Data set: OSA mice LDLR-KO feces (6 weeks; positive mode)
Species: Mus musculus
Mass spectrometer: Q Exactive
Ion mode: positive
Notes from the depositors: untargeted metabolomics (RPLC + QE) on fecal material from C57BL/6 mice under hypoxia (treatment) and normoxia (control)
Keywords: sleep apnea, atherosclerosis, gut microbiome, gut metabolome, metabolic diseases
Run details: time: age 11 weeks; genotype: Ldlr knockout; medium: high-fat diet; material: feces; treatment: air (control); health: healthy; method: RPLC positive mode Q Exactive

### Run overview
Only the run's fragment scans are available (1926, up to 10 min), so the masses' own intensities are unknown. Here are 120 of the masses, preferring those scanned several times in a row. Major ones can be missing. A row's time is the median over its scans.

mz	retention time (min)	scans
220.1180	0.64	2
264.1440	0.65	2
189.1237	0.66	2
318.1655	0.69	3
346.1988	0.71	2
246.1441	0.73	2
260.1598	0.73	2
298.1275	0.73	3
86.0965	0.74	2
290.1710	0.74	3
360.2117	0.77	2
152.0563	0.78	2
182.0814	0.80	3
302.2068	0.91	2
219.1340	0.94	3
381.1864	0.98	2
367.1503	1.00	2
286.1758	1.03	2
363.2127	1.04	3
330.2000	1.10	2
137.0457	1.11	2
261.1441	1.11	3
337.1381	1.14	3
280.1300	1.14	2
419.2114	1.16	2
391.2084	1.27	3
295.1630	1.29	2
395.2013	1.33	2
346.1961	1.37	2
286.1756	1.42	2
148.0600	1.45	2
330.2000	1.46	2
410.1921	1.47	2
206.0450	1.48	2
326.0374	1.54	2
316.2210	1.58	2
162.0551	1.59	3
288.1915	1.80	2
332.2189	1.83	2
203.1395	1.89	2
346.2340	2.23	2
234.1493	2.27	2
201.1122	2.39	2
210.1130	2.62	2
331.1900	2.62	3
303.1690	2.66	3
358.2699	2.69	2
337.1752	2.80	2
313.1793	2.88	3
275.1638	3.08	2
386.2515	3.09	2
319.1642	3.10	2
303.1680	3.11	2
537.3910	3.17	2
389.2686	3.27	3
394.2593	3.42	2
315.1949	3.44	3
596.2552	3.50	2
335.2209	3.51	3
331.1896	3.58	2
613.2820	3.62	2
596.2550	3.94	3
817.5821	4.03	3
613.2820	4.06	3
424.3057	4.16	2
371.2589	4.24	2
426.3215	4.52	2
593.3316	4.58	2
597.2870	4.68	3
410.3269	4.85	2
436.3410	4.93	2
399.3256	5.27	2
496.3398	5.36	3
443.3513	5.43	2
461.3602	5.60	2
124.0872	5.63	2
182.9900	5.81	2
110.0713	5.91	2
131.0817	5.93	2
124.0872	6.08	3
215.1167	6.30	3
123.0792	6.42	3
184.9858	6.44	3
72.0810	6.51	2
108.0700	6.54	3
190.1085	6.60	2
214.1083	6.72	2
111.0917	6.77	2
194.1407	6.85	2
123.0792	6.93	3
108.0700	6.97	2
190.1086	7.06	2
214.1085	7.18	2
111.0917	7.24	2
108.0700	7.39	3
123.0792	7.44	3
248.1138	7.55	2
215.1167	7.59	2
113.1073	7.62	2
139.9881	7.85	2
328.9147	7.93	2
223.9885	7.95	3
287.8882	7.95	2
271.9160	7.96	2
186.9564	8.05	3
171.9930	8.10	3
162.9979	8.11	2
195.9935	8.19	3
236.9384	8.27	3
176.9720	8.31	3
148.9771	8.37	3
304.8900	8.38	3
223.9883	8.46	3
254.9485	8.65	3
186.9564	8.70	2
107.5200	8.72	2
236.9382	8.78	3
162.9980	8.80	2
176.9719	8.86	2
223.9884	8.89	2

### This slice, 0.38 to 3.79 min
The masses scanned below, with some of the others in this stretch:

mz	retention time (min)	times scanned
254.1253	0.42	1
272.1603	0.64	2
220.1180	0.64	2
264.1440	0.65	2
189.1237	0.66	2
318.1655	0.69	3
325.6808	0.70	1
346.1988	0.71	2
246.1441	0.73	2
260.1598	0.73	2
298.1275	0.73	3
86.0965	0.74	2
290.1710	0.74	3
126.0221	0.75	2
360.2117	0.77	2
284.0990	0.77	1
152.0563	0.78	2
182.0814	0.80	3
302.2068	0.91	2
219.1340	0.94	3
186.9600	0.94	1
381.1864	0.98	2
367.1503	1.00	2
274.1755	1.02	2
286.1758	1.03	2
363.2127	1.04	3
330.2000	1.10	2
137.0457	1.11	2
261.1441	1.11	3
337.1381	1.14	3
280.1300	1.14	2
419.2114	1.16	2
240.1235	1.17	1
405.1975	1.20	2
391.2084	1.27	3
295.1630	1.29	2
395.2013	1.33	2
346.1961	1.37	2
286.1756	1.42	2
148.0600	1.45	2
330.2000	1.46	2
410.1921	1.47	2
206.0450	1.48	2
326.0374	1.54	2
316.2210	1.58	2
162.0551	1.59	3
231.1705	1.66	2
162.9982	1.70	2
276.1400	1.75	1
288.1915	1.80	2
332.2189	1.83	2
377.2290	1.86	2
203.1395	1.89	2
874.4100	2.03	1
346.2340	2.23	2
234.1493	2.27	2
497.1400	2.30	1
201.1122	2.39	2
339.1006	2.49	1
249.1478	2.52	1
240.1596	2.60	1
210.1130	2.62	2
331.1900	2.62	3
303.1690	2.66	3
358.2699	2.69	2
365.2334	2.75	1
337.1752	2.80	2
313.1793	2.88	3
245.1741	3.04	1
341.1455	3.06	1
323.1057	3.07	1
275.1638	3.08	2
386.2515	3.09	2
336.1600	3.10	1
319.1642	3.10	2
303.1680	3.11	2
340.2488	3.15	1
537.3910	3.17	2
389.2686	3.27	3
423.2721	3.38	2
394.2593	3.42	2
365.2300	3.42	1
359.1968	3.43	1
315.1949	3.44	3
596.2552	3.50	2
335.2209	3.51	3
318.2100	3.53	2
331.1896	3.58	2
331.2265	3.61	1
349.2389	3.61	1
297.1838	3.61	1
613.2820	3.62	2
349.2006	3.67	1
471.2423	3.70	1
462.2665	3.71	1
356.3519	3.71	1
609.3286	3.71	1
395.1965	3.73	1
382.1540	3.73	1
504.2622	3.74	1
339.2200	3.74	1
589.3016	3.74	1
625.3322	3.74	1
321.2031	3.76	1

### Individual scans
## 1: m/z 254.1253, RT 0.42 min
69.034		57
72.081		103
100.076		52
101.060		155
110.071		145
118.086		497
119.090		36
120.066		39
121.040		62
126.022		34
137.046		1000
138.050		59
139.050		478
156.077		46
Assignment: Likely Didanosine, O=c1nc[nH]c2c1ncn2C1CCC(CO)O1 or a close isomer (C10H12N4O3, [M+NH4]+).
Chance of each structure for C10H12N4O3 [M+NH4]+: Didanosine, O=c1nc[nH]c2c1ncn2C1CCC(CO)O1 0.45; other 0.55
Peak formulas, by exact mass: 69.034 C4H5O+; 72.081 C4H10N+; 100.076 C5H10NO+; 101.060 C5H9O2+; 110.071 C5H8N3+; 118.086 C5H12NO2+; 121.040 C6H5N2O+; 137.046 C5H5N4O+; 139.050 C6H7N2O2+; 156.077 C6H10N3O2+ loss of C4H6N2O

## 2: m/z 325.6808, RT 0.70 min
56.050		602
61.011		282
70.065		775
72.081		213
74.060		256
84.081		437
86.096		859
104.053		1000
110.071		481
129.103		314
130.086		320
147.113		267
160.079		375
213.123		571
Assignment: Small ions: 86.096 C5H12N+, 84.081 C5H10N+, 74.060 C3H8NO+, 72.081 C4H10N+, 70.065 C4H8N+, 56.050 C3H6N+. No formula scored well. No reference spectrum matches.

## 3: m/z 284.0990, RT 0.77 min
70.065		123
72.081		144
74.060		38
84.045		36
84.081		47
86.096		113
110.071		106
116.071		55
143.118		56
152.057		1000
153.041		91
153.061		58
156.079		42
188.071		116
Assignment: Tentatively Guanosine, Nc1nc2c(ncn2C2OC(CO)C(O)C2O)c(=O)[nH]1 (C10H13N5O5, [M+H]+).
Chance of each structure for C10H13N5O5 [M+H]+: Guanosine, Nc1nc2c(ncn2C2OC(CO)C(O)C2O)c(=O)[nH]1 0.64; other 0.36
Peak formulas, by exact mass: 70.065 C4H8N+; 72.081 C4H10N+; 84.081 C5H10N+; 110.071 C5H8N3+; 116.071 C5H10NO2+; 152.057 C5H6N5O+; 153.041 C5H5N4O2+

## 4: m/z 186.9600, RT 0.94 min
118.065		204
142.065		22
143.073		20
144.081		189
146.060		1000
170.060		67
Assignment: No formula scored well. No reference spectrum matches.

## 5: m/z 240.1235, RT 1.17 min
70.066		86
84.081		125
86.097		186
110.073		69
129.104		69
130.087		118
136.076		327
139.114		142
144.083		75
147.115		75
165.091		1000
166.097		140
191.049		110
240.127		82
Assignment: Ion C12H18NO4+, likely [M+H]+ of C12H17NO4; structure open. Likely class: Carboxylic acids and derivatives.
Peak formulas, by exact mass: 70.066 C4H8N+; 84.081 C5H10N+; 86.097 C5H12N+; 130.087 C6H12NO2+; 136.076 C8H10NO+; 165.091 C10H13O2+ loss of C2H5NO2

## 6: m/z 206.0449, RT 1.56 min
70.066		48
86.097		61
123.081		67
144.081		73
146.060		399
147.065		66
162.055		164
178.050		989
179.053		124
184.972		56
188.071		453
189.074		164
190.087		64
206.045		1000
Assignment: [M+H]+ of C10H7NO4, probably xanthurenic acid, O=C(O)c1cc(O)c2cccc(O)c2n1.
Chance of each structure for C10H7NO4 [M+H]+: xanthurenic acid, O=C(O)c1cc(O)c2cccc(O)c2n1 0.73; other 0.27
Peak formulas, by exact mass: 162.055 C9H8NO2+ loss of CO2; 178.050 C9H8NO3+ loss of CO; 206.045 C10H8NO4+ (precursor)

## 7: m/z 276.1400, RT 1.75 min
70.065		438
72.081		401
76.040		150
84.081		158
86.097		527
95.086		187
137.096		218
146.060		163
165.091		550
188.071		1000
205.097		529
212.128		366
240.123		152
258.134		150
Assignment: Small ions: 95.086 C7H11+, 86.097 C5H12N+, 84.081 C5H10N+, 76.040 C2H6NO2+, 72.081 C4H10N+, 70.065 C4H8N+. No formula scored well. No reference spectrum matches.

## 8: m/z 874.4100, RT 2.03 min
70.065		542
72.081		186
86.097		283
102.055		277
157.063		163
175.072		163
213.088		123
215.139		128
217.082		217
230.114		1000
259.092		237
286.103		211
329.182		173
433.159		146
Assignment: Ion C36H60N9O16+, likely [M+H]+ of C36H59N9O16; structure open.
Peak formulas, by exact mass: 70.065 C4H8N+; 72.081 C4H10N+; 86.097 C5H12N+; 102.055 C4H8NO2+; 215.139 C10H19N2O3+

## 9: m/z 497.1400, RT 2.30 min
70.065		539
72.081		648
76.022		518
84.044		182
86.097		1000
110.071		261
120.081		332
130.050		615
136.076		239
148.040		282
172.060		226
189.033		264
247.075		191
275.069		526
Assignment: Small ions: 130.050 C5H8NO3+, 120.081 C8H10N+, 86.097 C5H12N+, 84.044 C4H6NO+, 72.081 C4H10N+, 70.065 C4H8N+. No formula scored well. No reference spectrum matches.

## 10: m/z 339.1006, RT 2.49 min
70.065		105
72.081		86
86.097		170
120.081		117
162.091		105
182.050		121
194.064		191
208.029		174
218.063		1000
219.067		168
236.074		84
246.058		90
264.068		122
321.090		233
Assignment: Mass differences fit H2O to 321.090, C2H5NO2 to 264.068. Ranked ion formulas (unconfirmed): C15H19N2O5S+, score 0.63. Top candidate: [M+H]+ of C15H18N2O5S. Assuming C15H19N2O5S+: fragments: 321.090 C15H17N2O4S+, 264.068 C13H14NO3S+, 246.058 C13H12NO2S+, 236.074 C12H14NO2S+, 218.063 C12H12NOS+, 208.029 C6H10NO5S+, 194.064 C10H12NOS+, 162.091 C10H12NO+, 120.081 C8H10N+, 86.097 C5H12N+, 72.081 C4H10N+, 70.065 C4H8N+. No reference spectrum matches.

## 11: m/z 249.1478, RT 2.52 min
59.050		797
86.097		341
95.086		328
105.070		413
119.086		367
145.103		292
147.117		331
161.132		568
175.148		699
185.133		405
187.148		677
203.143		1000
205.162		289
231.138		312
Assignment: Mass differences fit H2O to 231.138, CH2O2 to 203.143, CH2O2 + H2O to 185.133, C2H2O3 to 175.148. Small ions: 161.132 C12H17+, 147.117 C11H15+, 119.086 C9H11+, 105.070 C8H9+, 95.086 C7H11+, 86.097 C5H12N+, 59.050 C3H7O+. No formula scored well. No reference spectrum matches.

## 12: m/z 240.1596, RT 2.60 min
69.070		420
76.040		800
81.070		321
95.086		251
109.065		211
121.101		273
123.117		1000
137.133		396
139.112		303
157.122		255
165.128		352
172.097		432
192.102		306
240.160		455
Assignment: Ion C13H22NO3+, likely [M+H]+ of C13H21NO3; structure open. Likely class: Carboxylic acids and derivatives.
Chance of each structure for C13H21NO3 [M+H]+: CC(C)=CCCC(C)=CCC(=O)NCC(=O)O (in silico) 0.10; C=C(C)C(CC=C(C)C)CC(=O)NCC(=O)O (in silico) 0.04; other 0.86
Peak formulas, by exact mass: 69.070 C5H9+; 76.040 C2H6NO2+; 81.070 C6H9+; 95.086 C7H11+; 109.065 C7H9O+; 121.101 C9H13+; 123.117 C9H15+; 137.133 C10H17+; 139.112 C9H15O+; 157.122 C9H17O2+ loss of C4H5NO; 165.128 C11H17O+ loss of C2H5NO2; 172.097 C8H14NO3+ loss of C5H8; 192.102 C11H14NO2+; 240.160 C13H22NO3+ (precursor)

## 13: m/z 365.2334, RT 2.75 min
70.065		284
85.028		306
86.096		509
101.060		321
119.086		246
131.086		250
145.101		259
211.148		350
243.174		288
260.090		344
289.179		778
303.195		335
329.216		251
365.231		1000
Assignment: Small ions: 145.101 C11H13+, 131.086 C10H11+, 119.086 C9H11+, 86.096 C5H12N+, 85.028 C4H5O2+, 70.065 C4H8N+. No formula scored well. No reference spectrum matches.

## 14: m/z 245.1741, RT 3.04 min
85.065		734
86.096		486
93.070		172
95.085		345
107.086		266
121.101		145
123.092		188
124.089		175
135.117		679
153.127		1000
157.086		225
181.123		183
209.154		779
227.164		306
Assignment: Mass differences fit H2O to 227.164, 2 H2O to 209.154. Small ions: 123.092 C7H11N2+, 95.085 C7H11+, 86.096 C5H12N+. No formula scored well. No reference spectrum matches.

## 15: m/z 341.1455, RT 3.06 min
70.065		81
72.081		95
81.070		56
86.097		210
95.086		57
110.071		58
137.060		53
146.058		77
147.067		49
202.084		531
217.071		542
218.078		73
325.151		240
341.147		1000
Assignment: Ion C17H22N2NaO4+, likely [M+Na]+ of C17H22N2O4; structure open. This ion alone may not settle the call.
Peak formulas, by exact mass: 70.065 C4H8N+; 72.081 C4H10N+; 81.070 C6H9+; 86.097 C5H12N+; 95.086 C7H11+; 137.060 C8H9O2+; 146.058 C7H9NNaO+; 202.084 C10H13NNaO2+; 218.078 C10H13NNaO3+; 341.147 C17H22N2NaO4+ (precursor)

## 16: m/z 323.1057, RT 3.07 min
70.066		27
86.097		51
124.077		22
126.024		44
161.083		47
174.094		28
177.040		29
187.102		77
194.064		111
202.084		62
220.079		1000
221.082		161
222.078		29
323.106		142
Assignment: Mass differences fit C5H7NO3 to 194.064. Small ions: 86.097 C5H12N+. No formula scored well. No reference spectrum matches.

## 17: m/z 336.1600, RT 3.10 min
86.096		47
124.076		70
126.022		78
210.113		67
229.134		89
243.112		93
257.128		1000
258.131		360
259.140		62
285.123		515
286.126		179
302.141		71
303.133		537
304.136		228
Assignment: Probably not a sample metabolite as such: calcium adduct ion, CaC17H28O4+.

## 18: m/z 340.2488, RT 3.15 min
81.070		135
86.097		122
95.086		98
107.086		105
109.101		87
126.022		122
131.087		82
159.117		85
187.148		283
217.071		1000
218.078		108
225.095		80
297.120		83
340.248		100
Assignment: Tentative composition C19H34NO4+. Much of the strong signal is not assigned to this ion.

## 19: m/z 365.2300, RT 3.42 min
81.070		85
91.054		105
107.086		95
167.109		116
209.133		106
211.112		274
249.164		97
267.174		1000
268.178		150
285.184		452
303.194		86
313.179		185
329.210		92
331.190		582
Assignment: Tentative composition C21H33O5+.
Chance of each structure for C21H32O5 [M+H]+: 3a,11b,21-Trihydroxy-20-oxo-5b-pregnan-18-al, CC12CCC(O)CC1CCC1C2C(O)CC2(C=O)C(C(=O)CO)CCC12 0.07; Tetrahydrocortisone, CC12CCC(O)CC1CCC1C2C(=O)CC2(C)C1CCC2(O)C(=O)CO 0.06; other 0.87
Peak formulas, by exact mass: 81.070 C6H9+; 91.054 C7H7+; 107.086 C8H11+; 249.164 C19H21+; 267.174 C19H23O+; 285.184 C19H25O2+; 303.194 C19H27O3+ loss of C2H6O2; 313.179 C20H25O3+; 329.210 C21H29O3+ loss of 2 H2O; 331.190 C20H27O4+

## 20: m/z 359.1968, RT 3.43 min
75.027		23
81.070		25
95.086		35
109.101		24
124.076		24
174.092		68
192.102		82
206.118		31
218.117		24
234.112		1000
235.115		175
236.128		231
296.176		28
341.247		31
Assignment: Ranked ion formulas (unconfirmed): C20H27N2O4+, score 0.27. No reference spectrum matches.

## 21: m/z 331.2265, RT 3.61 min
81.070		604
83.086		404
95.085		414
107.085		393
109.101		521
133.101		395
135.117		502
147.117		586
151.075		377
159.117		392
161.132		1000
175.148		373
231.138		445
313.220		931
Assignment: Small ions: 161.132 C12H17+, 159.117 C12H15+, 147.117 C11H15+, 135.117 C10H15+, 133.101 C10H13+, 109.101 C8H13+, 107.085 C8H11+, 95.085 C7H11+, 83.086 C6H11+, 81.070 C6H9+. No formula scored well. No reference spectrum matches.

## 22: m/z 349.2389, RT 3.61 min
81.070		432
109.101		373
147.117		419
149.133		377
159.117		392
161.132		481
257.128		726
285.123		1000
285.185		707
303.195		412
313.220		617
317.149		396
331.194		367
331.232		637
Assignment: Tentative composition C21H33O4+.
Chance of each structure for C21H32O4 [M+H]+: Alfadolone, CC12CC(=O)C3C(CCC4CC(O)CCC43C)C1CCC2C(=O)CO 0.09; CC(=O)C1(O)CCC2C3CCC4CC(O)CCC4(C)C3C(=O)CC21C 0.07; other 0.84
Peak formulas, by exact mass: 81.070 C6H9+; 109.101 C8H13+; 147.117 C11H15+; 149.133 C11H17+; 159.117 C12H15+; 161.132 C12H17+; 285.185 C19H25O2+; 303.195 C19H27O3+ loss of C2H6O

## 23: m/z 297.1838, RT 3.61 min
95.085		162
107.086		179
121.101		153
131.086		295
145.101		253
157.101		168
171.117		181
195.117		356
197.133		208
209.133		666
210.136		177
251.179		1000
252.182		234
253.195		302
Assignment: Mass differences fit CO2 to 253.195, CH2O2 to 251.179. Ranked ion formulas (unconfirmed): C20H25O2+, score 0.76. Assuming C20H25O2+: assigned ions: 253.195 C19H25+, 251.179 C19H23+, 209.133 C16H17+, 197.133 C15H17+, 195.117 C15H15+, 171.117 C13H15+, 157.101 C12H13+, 145.101 C11H13+, 131.086 C10H11+, 121.101 C9H13+, 107.086 C8H11+, 95.085 C7H11+. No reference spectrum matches. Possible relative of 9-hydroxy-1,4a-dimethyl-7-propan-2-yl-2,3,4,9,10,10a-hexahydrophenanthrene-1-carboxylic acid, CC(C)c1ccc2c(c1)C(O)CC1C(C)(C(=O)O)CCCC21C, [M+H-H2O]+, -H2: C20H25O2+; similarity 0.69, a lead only.

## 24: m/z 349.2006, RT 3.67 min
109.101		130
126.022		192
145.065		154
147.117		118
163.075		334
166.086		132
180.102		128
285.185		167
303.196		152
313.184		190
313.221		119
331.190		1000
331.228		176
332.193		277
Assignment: Ion C20H29O5+, likely [M+H]+ of C20H28O5; structure open.
Peak formulas, by exact mass: 109.101 C8H13+; 145.065 C10H9O+; 147.117 C11H15+; 163.075 C10H11O2+; 285.185 C19H25O2+ loss of CH2O2 + H2O; 303.196 C19H27O3+ loss of CH2O2; 331.190 C20H27O4+ loss of H2O

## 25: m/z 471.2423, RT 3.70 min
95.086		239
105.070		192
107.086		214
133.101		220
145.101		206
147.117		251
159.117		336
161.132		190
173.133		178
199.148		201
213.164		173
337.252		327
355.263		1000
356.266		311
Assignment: Tentative composition C24H39O7S+. Likely class: Steroids and steroid derivatives.
Peak formulas, by exact mass: 95.086 C7H11+; 105.070 C8H9+; 107.086 C8H11+; 133.101 C10H13+; 145.101 C11H13+; 147.117 C11H15+; 159.117 C12H15+; 161.132 C12H17+; 173.133 C13H17+; 199.148 C15H19+; 213.164 C16H21+

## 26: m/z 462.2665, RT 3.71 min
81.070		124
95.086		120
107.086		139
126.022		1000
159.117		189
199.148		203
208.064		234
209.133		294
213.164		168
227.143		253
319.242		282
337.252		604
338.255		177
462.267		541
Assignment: Tentative composition C26H40NO4S+.
Peak formulas, by exact mass: 81.070 C6H9+; 95.086 C7H11+; 107.086 C8H11+; 126.022 C2H8NO3S+; 159.117 C12H15+; 199.148 C15H19+; 208.064 C7H14NO4S+; 209.133 C16H17+; 213.164 C16H21+; 227.143 C16H19O+; 319.242 C24H31+; 337.252 C24H33O+; 462.267 C26H40NO4S+ (precursor)

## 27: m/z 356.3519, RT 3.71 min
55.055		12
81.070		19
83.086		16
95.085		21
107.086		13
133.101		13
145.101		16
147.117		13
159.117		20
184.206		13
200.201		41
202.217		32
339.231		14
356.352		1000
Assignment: Tentative composition C22H46NO2+.
Peak formulas, by exact mass: 55.055 C4H7+; 81.070 C6H9+; 83.086 C6H11+; 95.085 C7H11+; 107.086 C8H11+; 133.101 C10H13+; 147.117 C11H15+; 184.206 C12H26N+; 200.201 C12H26NO+; 202.217 C12H28NO+; 356.352 C22H46NO2+ (precursor)

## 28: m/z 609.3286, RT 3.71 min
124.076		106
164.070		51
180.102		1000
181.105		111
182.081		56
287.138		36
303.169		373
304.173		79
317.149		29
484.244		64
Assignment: Ion C33H45N4O7+, likely [M+H]+ of C33H44N4O7; structure open.
Peak formulas, by exact mass: 124.076 C7H10NO+; 164.070 C9H10NO2+; 180.102 C10H14NO2+; 182.081 C9H12NO3+; 303.169 C17H23N2O3+

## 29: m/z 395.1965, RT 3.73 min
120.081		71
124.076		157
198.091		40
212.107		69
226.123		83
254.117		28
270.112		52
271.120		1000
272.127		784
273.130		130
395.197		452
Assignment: Tentative composition C23H27N2O4+.
Peak formulas, by exact mass: 120.081 C8H10N+; 124.076 C7H10NO+; 212.107 C14H14NO+; 226.123 C15H16NO+; 270.112 C16H16NO3+; 272.127 C16H18NO3+; 395.197 C23H27N2O4+ (precursor)

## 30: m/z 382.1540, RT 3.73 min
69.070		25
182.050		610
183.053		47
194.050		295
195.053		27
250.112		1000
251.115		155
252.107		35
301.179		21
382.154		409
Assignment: [M+H]+ of C16H23N5O4S, probably CSc1nc(NCC=C(C)C)c2ncn(C3OC(CO)C(O)C3O)c2n1.
Chance of each structure for C16H23N5O4S [M+H]+: CSc1nc(NCC=C(C)C)c2ncn(C3OC(CO)C(O)C3O)c2n1 0.75; other 0.25
Peak formulas, by exact mass: 250.112 C11H16N5S+ from *n1cnc2c(NCC=C(C)C)nc(SC)nc21; 382.154 C16H24N5O4S+ (precursor)

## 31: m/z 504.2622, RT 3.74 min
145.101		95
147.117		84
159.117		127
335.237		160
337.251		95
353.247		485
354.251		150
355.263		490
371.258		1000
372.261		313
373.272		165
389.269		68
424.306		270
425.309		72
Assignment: Composition C24H42NO8S+; not identified further. This scan alone may not settle the call.

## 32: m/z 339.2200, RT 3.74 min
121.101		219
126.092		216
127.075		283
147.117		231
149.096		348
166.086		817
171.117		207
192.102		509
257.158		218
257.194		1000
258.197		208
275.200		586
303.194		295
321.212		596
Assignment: Mass differences fit H2O to 321.212. Small ions: 147.117 C11H15+, 121.101 C9H13+. No formula scored well. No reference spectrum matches.

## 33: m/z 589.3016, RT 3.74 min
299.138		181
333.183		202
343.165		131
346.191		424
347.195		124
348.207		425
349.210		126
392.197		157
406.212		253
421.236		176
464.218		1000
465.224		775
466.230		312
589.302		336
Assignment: Ion C33H41N4O6+, likely [M+H]+ of C33H40N4O6; structure open.
Chance of each structure for C33H40N4O6 [M+H]+: CC=C1C(=CC2=NC(=Cc3[nH]c(CC4NC(=O)C(CC)=C4C)c(C)c3CCC(=O)O)C(CCC(=O)O)=C2C)NC(=O)C1C (in silico) 0.10; other 0.90
Peak formulas, by exact mass: 299.138 C17H19N2O3+; 343.165 C19H23N2O4+; 346.191 C22H24N3O+; 348.207 C22H26N3O+; 392.197 C23H26N3O3+; 406.212 C24H28N3O3+; 464.218 C26H30N3O5+; 465.224 C28H33O6+; 589.302 C33H41N4O6+ (precursor)

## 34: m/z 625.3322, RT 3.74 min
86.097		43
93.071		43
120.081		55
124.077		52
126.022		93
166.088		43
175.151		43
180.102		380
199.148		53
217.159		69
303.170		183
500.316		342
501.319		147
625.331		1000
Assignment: Small ions: 120.081 C8H10N+, 93.071 C7H9+, 86.097 C5H12N+. No formula scored well. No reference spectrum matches.

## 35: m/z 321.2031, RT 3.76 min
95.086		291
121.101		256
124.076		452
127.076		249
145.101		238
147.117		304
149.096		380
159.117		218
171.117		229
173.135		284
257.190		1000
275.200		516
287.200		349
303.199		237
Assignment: Ion C19H29O4+, likely [M+H]+ of C19H28O4; structure open.
Peak formulas, by exact mass: 95.086 C7H11+; 121.101 C9H13+; 127.076 C7H11O2+; 145.101 C11H13+; 147.117 C11H15+; 149.096 C10H13O+; 159.117 C12H15+; 171.117 C13H15+; 257.190 C18H25O+ loss of CH2O2 + H2O; 275.200 C18H27O2+ loss of CH2O2

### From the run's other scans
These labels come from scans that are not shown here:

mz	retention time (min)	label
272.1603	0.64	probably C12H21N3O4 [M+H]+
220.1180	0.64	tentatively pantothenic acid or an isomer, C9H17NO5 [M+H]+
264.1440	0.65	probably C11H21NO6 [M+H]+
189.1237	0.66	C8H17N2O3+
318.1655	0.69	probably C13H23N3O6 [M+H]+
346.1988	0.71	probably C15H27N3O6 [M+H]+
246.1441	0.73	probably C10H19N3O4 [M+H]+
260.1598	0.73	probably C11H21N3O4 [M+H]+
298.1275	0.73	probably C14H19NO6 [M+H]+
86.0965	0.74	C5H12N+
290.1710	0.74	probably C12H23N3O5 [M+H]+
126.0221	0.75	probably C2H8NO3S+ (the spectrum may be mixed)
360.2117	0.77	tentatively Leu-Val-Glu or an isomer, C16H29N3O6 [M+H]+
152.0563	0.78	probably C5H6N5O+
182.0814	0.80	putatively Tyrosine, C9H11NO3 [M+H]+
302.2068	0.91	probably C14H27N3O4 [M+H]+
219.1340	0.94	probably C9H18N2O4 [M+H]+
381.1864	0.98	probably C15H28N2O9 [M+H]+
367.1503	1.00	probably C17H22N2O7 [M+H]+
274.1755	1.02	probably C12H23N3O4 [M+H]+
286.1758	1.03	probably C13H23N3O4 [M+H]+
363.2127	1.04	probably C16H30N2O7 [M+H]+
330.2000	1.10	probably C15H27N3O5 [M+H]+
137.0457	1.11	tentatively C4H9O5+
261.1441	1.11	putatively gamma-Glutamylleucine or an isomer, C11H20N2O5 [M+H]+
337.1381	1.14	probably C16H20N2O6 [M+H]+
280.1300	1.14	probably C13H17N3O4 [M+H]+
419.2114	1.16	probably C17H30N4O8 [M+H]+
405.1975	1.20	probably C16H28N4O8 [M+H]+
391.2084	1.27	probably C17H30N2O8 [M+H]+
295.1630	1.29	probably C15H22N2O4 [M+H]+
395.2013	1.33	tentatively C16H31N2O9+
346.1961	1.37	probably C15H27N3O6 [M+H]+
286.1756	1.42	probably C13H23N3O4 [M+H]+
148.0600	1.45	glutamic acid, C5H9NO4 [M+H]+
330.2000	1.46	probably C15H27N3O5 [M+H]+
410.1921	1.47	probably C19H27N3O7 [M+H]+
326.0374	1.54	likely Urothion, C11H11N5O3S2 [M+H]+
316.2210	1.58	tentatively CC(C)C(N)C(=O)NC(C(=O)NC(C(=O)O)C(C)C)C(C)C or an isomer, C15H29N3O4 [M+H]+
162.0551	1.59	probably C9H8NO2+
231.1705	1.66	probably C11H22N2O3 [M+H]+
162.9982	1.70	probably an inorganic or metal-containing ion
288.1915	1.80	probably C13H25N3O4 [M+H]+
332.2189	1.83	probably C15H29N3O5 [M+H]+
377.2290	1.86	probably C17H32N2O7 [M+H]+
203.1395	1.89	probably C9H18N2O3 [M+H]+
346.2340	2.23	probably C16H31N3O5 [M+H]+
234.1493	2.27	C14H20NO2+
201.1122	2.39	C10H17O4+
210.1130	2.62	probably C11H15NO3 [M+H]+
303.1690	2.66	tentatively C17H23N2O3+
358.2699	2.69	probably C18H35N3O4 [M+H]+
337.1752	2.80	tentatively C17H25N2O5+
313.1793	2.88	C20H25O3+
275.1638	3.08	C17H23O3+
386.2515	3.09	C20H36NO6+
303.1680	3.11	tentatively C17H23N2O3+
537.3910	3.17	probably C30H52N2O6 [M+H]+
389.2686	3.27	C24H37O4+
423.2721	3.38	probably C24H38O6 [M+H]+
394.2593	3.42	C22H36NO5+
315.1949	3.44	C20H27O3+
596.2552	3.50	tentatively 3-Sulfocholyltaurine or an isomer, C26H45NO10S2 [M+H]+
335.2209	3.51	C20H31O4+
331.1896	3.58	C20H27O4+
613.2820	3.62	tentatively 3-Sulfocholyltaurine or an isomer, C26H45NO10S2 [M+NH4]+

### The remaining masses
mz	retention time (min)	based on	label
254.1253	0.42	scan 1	likely Didanosine or an isomer, C10H12N4O3 [M+NH4]+
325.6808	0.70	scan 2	unknown
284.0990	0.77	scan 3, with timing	tentatively Guanosine, C10H13N5O5 [M+H]+, though it may just be [M+K]+ of the molecule that gives 246.1441 (C10H19N3O4)
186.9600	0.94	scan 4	unknown
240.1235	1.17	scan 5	probably C12H17NO4 [M+H]+
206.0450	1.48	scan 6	likely xanthurenic acid, C10H7NO4 [M+H]+
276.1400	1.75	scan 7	unknown
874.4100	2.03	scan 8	probably C36H59N9O16 [M+H]+
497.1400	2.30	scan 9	unknown
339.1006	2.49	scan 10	unknown
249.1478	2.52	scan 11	unknown
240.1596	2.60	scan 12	probably C13H21NO3 [M+H]+
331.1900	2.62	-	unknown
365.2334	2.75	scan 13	unknown
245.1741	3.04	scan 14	unknown
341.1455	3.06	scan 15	probably C17H22N2O4 [M+Na]+
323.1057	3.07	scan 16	unknown
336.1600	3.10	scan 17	probably a calcium adduct ion
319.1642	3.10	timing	probably [M+H]+ of the molecule that gives 341.1455 (C17H22N2O4)
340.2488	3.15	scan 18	tentatively C19H34NO4+ (the spectrum may be mixed)
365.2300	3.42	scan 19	tentatively C21H33O5+
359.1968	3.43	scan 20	unknown
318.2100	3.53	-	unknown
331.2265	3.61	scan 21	unknown
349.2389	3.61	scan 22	tentatively C21H33O4+
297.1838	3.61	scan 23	unknown
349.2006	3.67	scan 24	probably C20H28O5 [M+H]+
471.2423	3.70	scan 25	tentatively C24H39O7S+
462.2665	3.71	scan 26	tentatively C26H40NO4S+
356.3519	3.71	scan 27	tentatively C22H46NO2+
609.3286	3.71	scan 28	probably C33H44N4O7 [M+H]+
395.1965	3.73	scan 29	tentatively C23H27N2O4+
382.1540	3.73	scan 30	likely CSc1nc(NCC=C(C)C)c2ncn(C3OC(CO)C(O)C3O)c2n1, C16H23N5O4S [M+H]+
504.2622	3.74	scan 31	probably C24H42NO8S+
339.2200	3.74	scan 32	unknown
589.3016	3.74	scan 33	probably C33H40N4O6 [M+H]+
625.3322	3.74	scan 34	unknown
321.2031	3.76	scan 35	probably C19H28O4 [M+H]+

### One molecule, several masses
- At 3.06 min, 2 masses probably come from one molecule, C17H22N2O4: 341.1455 [M+Na]+ and 319.1642 [M+H]+.